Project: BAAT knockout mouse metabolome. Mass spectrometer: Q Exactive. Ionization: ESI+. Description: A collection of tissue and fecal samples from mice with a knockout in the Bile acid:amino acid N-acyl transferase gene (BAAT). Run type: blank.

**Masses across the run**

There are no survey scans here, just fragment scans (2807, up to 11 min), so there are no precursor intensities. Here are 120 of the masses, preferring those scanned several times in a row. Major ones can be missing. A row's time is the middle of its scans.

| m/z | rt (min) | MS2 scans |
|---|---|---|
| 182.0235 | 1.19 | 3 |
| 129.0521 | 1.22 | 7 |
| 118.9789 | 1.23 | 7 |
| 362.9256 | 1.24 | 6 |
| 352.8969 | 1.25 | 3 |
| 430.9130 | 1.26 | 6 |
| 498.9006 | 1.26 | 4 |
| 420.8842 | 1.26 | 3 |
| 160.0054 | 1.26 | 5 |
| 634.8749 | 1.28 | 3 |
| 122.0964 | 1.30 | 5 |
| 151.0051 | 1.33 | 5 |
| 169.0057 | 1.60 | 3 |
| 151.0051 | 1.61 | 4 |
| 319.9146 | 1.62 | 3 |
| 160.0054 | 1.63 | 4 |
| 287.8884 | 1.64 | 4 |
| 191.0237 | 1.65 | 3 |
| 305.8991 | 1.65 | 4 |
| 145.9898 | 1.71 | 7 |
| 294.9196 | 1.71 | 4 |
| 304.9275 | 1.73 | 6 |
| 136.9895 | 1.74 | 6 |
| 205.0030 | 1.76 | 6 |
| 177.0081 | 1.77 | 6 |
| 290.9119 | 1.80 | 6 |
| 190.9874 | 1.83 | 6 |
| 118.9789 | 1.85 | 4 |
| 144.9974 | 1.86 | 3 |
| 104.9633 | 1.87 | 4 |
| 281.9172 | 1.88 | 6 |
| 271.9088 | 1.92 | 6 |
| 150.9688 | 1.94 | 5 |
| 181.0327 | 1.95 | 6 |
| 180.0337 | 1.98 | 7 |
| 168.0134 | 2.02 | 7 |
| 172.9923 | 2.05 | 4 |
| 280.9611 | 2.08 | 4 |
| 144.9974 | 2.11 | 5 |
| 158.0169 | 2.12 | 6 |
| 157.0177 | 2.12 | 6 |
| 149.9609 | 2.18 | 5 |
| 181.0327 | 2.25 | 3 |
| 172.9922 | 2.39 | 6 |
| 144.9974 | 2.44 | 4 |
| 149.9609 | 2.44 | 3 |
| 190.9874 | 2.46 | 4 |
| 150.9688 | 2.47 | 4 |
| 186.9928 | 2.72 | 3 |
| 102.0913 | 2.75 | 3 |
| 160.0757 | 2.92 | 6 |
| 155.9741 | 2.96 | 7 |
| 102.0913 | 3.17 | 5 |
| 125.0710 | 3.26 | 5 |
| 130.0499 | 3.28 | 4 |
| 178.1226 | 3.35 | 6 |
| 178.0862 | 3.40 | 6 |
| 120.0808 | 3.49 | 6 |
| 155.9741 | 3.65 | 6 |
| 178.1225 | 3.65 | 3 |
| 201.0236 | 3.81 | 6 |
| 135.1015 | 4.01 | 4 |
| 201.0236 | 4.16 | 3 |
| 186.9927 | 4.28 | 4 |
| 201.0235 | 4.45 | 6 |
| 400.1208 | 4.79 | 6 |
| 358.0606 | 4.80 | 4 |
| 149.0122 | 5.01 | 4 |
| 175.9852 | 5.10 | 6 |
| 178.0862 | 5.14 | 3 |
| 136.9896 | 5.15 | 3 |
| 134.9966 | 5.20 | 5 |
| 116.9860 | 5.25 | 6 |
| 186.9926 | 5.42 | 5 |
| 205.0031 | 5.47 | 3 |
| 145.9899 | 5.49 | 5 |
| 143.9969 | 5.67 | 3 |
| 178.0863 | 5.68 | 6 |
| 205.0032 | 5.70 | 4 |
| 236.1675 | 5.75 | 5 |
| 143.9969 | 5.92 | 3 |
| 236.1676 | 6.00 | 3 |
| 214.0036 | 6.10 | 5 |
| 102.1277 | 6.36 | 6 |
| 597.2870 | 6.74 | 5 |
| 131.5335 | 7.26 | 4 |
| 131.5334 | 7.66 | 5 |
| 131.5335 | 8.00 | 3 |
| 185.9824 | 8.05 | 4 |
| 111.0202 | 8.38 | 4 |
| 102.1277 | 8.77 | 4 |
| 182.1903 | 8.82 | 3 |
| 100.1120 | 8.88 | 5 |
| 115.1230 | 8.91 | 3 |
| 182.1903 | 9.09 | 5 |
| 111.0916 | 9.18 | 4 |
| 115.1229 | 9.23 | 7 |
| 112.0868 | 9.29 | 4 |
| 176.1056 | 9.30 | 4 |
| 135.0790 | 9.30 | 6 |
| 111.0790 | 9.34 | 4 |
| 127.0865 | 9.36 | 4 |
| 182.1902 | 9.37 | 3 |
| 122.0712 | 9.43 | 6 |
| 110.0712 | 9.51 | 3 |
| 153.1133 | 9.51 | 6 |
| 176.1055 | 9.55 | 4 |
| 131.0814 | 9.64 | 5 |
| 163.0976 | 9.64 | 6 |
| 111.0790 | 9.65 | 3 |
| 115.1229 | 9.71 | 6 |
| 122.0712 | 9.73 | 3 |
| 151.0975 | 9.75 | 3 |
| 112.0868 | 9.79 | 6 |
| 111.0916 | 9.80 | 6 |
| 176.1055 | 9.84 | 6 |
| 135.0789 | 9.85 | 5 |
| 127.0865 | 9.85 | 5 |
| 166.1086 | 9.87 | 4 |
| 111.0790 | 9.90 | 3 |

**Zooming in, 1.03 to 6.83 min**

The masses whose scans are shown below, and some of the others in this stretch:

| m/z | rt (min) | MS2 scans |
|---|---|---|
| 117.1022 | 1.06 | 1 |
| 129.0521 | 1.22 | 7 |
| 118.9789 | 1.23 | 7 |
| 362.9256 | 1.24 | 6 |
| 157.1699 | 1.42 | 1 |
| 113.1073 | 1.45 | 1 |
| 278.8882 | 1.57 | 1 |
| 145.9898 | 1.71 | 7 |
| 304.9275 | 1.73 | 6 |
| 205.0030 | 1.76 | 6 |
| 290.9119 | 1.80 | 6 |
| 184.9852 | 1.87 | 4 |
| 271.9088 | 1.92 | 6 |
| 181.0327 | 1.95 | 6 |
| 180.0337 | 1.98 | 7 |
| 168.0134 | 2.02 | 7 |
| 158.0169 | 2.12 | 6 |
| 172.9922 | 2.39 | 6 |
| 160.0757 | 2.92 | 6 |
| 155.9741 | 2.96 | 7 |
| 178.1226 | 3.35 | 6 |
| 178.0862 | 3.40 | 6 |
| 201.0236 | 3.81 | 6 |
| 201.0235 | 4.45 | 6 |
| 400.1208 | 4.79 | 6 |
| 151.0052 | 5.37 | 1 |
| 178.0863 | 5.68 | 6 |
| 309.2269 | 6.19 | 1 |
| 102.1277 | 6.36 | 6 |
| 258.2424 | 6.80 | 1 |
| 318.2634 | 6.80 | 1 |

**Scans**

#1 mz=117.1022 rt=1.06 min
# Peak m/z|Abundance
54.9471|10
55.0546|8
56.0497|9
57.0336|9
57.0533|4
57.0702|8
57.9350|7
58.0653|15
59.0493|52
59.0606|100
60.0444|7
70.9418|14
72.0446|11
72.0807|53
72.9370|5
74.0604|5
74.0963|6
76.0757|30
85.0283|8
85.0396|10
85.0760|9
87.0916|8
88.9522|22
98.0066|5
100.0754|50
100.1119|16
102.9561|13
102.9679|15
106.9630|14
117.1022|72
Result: Likely formula C5H12N2O ([M+H]+, ion C5H13N2O+). (p = 0.80).
Peaks: 117.1022: C5H13N2O+ (precursor); 100.0754: C5H10NO+ loss of NH3; 87.0916: C4H11N2+ loss of CH2O; 85.0760: C4H9N2+ loss of CH4O; 76.0757: C3H10NO+ loss of C2H3N; 74.0963: C4H12N+ loss of HNCO; 74.0604: C3H8NO+ loss of C2H5N; 72.0807: C4H10N+ loss of CH3NO; 72.0446: C3H6NO+ loss of C2H7N; 60.0444: C2H6NO+ loss of C3H7N; 59.0606: C2H7N2+ loss of C3H6O; 59.0493: C3H7O+ loss of C2H6N2; 58.0653: C3H8N+ loss of C2H5NO; 57.0702: C4H9+ loss of CH4N2O; 57.0336: C3H5O+ loss of C2H8N2; 56.0497: C3H6N+ loss of C2H7NO; 55.0546: C4H7+ loss of CH6N2O

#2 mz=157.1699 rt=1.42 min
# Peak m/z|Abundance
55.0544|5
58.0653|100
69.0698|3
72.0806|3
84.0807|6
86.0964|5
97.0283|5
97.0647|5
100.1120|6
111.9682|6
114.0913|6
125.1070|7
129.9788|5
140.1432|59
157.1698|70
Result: Likely formula C9H20N2 ([M+H]+, ion C9H21N2+). (p = 0.90).
Peaks: 157.1698: C9H21N2+ (precursor); 140.1432: C9H18N+ loss of NH3; 100.1120: C6H14N+ loss of C3H7N; 86.0964: C5H12N+ loss of C4H9N; 84.0807: C5H10N+ loss of C4H11N; 58.0653: C3H8N+ loss of C6H13N; 55.0544: C4H7+

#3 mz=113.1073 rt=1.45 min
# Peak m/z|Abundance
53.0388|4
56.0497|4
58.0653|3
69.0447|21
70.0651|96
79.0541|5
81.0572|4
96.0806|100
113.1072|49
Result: Likely formula C6H12N2 ([M+H]+, ion C6H13N2+). (p = 0.97).
Peaks: 113.1072: C6H13N2+ (precursor); 96.0806: C6H10N+ loss of NH3; 70.0651: C4H8N+ loss of C2H5N; 69.0447: C3H5N2+ loss of C3H8; 56.0497: C3H6N+ loss of C3H7N; 53.0388: C4H5+ loss of C2H8N2
Candidates for C6H12N2 [M+H]+, with the chance of each: 0.06 2,4,5-trimethyl-2,3-dihydro-1H-imidazole, CC1=C(C)NC(C)N1; 0.06 5,6-dimethyl-1,2,3,6-tetrahydropyrazine, CC1=NCCNC1C; 0.88 not listed

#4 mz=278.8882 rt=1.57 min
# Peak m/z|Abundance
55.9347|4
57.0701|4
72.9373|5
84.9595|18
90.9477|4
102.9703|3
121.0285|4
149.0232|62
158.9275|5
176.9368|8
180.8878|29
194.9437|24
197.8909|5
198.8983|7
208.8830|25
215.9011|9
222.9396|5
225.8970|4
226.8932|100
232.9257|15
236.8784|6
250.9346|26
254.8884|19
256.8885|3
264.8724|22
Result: Likely inorganic or metal-containing ion. (p = 0.65)

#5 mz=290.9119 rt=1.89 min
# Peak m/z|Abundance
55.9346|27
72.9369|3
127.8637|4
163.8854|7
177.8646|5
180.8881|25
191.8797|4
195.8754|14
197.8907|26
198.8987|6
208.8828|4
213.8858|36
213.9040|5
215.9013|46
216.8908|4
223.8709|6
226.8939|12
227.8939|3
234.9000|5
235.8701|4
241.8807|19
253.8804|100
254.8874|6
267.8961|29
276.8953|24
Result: Likely inorganic or metal-containing ion. (p = 0.80)

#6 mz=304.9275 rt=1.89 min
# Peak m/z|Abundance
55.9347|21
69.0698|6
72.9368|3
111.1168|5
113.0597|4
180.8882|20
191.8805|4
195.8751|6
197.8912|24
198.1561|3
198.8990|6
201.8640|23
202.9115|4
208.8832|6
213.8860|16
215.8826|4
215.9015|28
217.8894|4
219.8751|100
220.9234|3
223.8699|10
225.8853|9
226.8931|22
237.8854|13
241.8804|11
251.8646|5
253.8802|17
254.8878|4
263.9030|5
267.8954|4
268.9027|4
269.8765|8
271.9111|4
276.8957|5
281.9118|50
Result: Likely inorganic or metal-containing ion. (p = 0.80)

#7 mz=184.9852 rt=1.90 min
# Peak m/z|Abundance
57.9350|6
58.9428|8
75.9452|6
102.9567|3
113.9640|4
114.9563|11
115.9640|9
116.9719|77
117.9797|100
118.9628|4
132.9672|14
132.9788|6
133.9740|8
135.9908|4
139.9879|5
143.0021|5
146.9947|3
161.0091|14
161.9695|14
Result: Likely inorganic or metal-containing ion. (p = 0.80)

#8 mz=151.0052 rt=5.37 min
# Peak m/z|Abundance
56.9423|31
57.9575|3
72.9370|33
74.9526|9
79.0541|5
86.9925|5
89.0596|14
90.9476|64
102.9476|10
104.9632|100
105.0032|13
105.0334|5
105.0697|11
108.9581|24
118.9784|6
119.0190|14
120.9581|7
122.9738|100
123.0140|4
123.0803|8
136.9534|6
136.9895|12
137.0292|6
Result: Likely inorganic or metal-containing ion. (p = 0.80)

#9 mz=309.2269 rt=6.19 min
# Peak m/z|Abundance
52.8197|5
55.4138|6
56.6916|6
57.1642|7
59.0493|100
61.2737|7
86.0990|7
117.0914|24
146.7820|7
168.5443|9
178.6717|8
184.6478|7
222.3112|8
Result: [M+H]+ of C15H32O6; best candidate, uncertain: PPG (5), CC(O)COC(C)COC(C)COC(C)COC(C)CO. (p = 0.52).
Peaks: 117.0914: C6H13O2+; 59.0493: C3H7O+
Candidates for C15H32O6 [M+H]+, with the chance of each: 0.52 PPG (5), CC(O)COC(C)COC(C)COC(C)COC(C)CO; 0.10 CC(O)COC(C)COCC(C)OCC(C)OCC(C)O; 0.04 CC(O)COCC(C)OC(C)COCC(C)OC(C)CO; 0.34 not listed

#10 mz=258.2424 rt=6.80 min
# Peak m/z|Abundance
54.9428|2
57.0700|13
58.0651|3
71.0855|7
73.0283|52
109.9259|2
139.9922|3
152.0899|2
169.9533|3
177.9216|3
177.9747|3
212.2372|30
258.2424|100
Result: Likely formula C15H31NO2 ([M+H]+, ion C15H32NO2+). (p = 0.84).
Peaks: 258.2424: C15H32NO2+ (precursor); 212.2372: C14H30N+ loss of CH2O2; 73.0283: C3H5O2+; 71.0855: C5H11+; 58.0651: C3H8N+; 57.0700: C4H9+

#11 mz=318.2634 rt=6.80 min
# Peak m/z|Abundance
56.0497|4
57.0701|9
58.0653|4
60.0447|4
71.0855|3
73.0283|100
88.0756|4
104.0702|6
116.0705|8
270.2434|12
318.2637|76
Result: Ion formula probably C17H36NO4+. (p = 0.88).
Peaks: 318.2637: C17H36NO4+ (precursor); 270.2434: C16H32NO2+ loss of CH4O2; 116.0705: C5H10NO2+; 104.0702: C4H10NO2+; 88.0756: C4H10NO+; 73.0283: C3H5O2+; 58.0653: C3H8N+; 57.0701: C4H9+

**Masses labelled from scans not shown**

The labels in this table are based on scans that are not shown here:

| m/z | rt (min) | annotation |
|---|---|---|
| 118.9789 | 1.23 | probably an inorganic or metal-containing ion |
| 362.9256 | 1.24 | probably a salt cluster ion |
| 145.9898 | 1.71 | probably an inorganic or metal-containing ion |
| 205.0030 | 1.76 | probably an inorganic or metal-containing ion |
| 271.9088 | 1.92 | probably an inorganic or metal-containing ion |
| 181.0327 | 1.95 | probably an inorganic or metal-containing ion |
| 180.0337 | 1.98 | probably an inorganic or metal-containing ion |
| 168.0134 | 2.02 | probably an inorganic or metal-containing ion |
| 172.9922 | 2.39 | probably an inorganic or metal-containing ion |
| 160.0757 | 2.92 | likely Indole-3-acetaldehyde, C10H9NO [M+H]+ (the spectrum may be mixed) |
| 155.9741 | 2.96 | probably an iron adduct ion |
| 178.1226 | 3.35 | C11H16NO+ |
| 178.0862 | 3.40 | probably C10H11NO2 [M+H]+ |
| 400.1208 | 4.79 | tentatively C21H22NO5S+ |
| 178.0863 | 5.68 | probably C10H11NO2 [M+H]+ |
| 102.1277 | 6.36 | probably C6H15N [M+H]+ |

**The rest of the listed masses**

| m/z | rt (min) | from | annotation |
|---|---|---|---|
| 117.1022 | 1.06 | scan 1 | probably C5H12N2O [M+H]+ |
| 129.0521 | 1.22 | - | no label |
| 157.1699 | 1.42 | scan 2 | probably C9H20N2 [M+H]+ |
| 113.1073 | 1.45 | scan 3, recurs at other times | probably C6H12N2 [M+H]+ (perhaps background, or a peak's tail) |
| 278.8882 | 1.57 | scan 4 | probably an inorganic or metal-containing ion |
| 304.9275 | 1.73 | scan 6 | probably an inorganic or metal-containing ion |
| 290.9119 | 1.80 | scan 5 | probably an inorganic or metal-containing ion |
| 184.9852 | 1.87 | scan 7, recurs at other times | probably an inorganic or metal-containing ion (perhaps background, or a peak's tail) |
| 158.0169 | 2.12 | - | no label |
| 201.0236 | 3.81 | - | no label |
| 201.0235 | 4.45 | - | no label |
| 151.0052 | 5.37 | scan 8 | probably an inorganic or metal-containing ion |
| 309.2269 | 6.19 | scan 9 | tentatively PPG (5), C15H32O6 [M+H]+, usually a lab contaminant |
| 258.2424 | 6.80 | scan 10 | probably C15H31NO2 [M+H]+ |
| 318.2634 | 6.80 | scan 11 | tentatively C17H36NO4+ |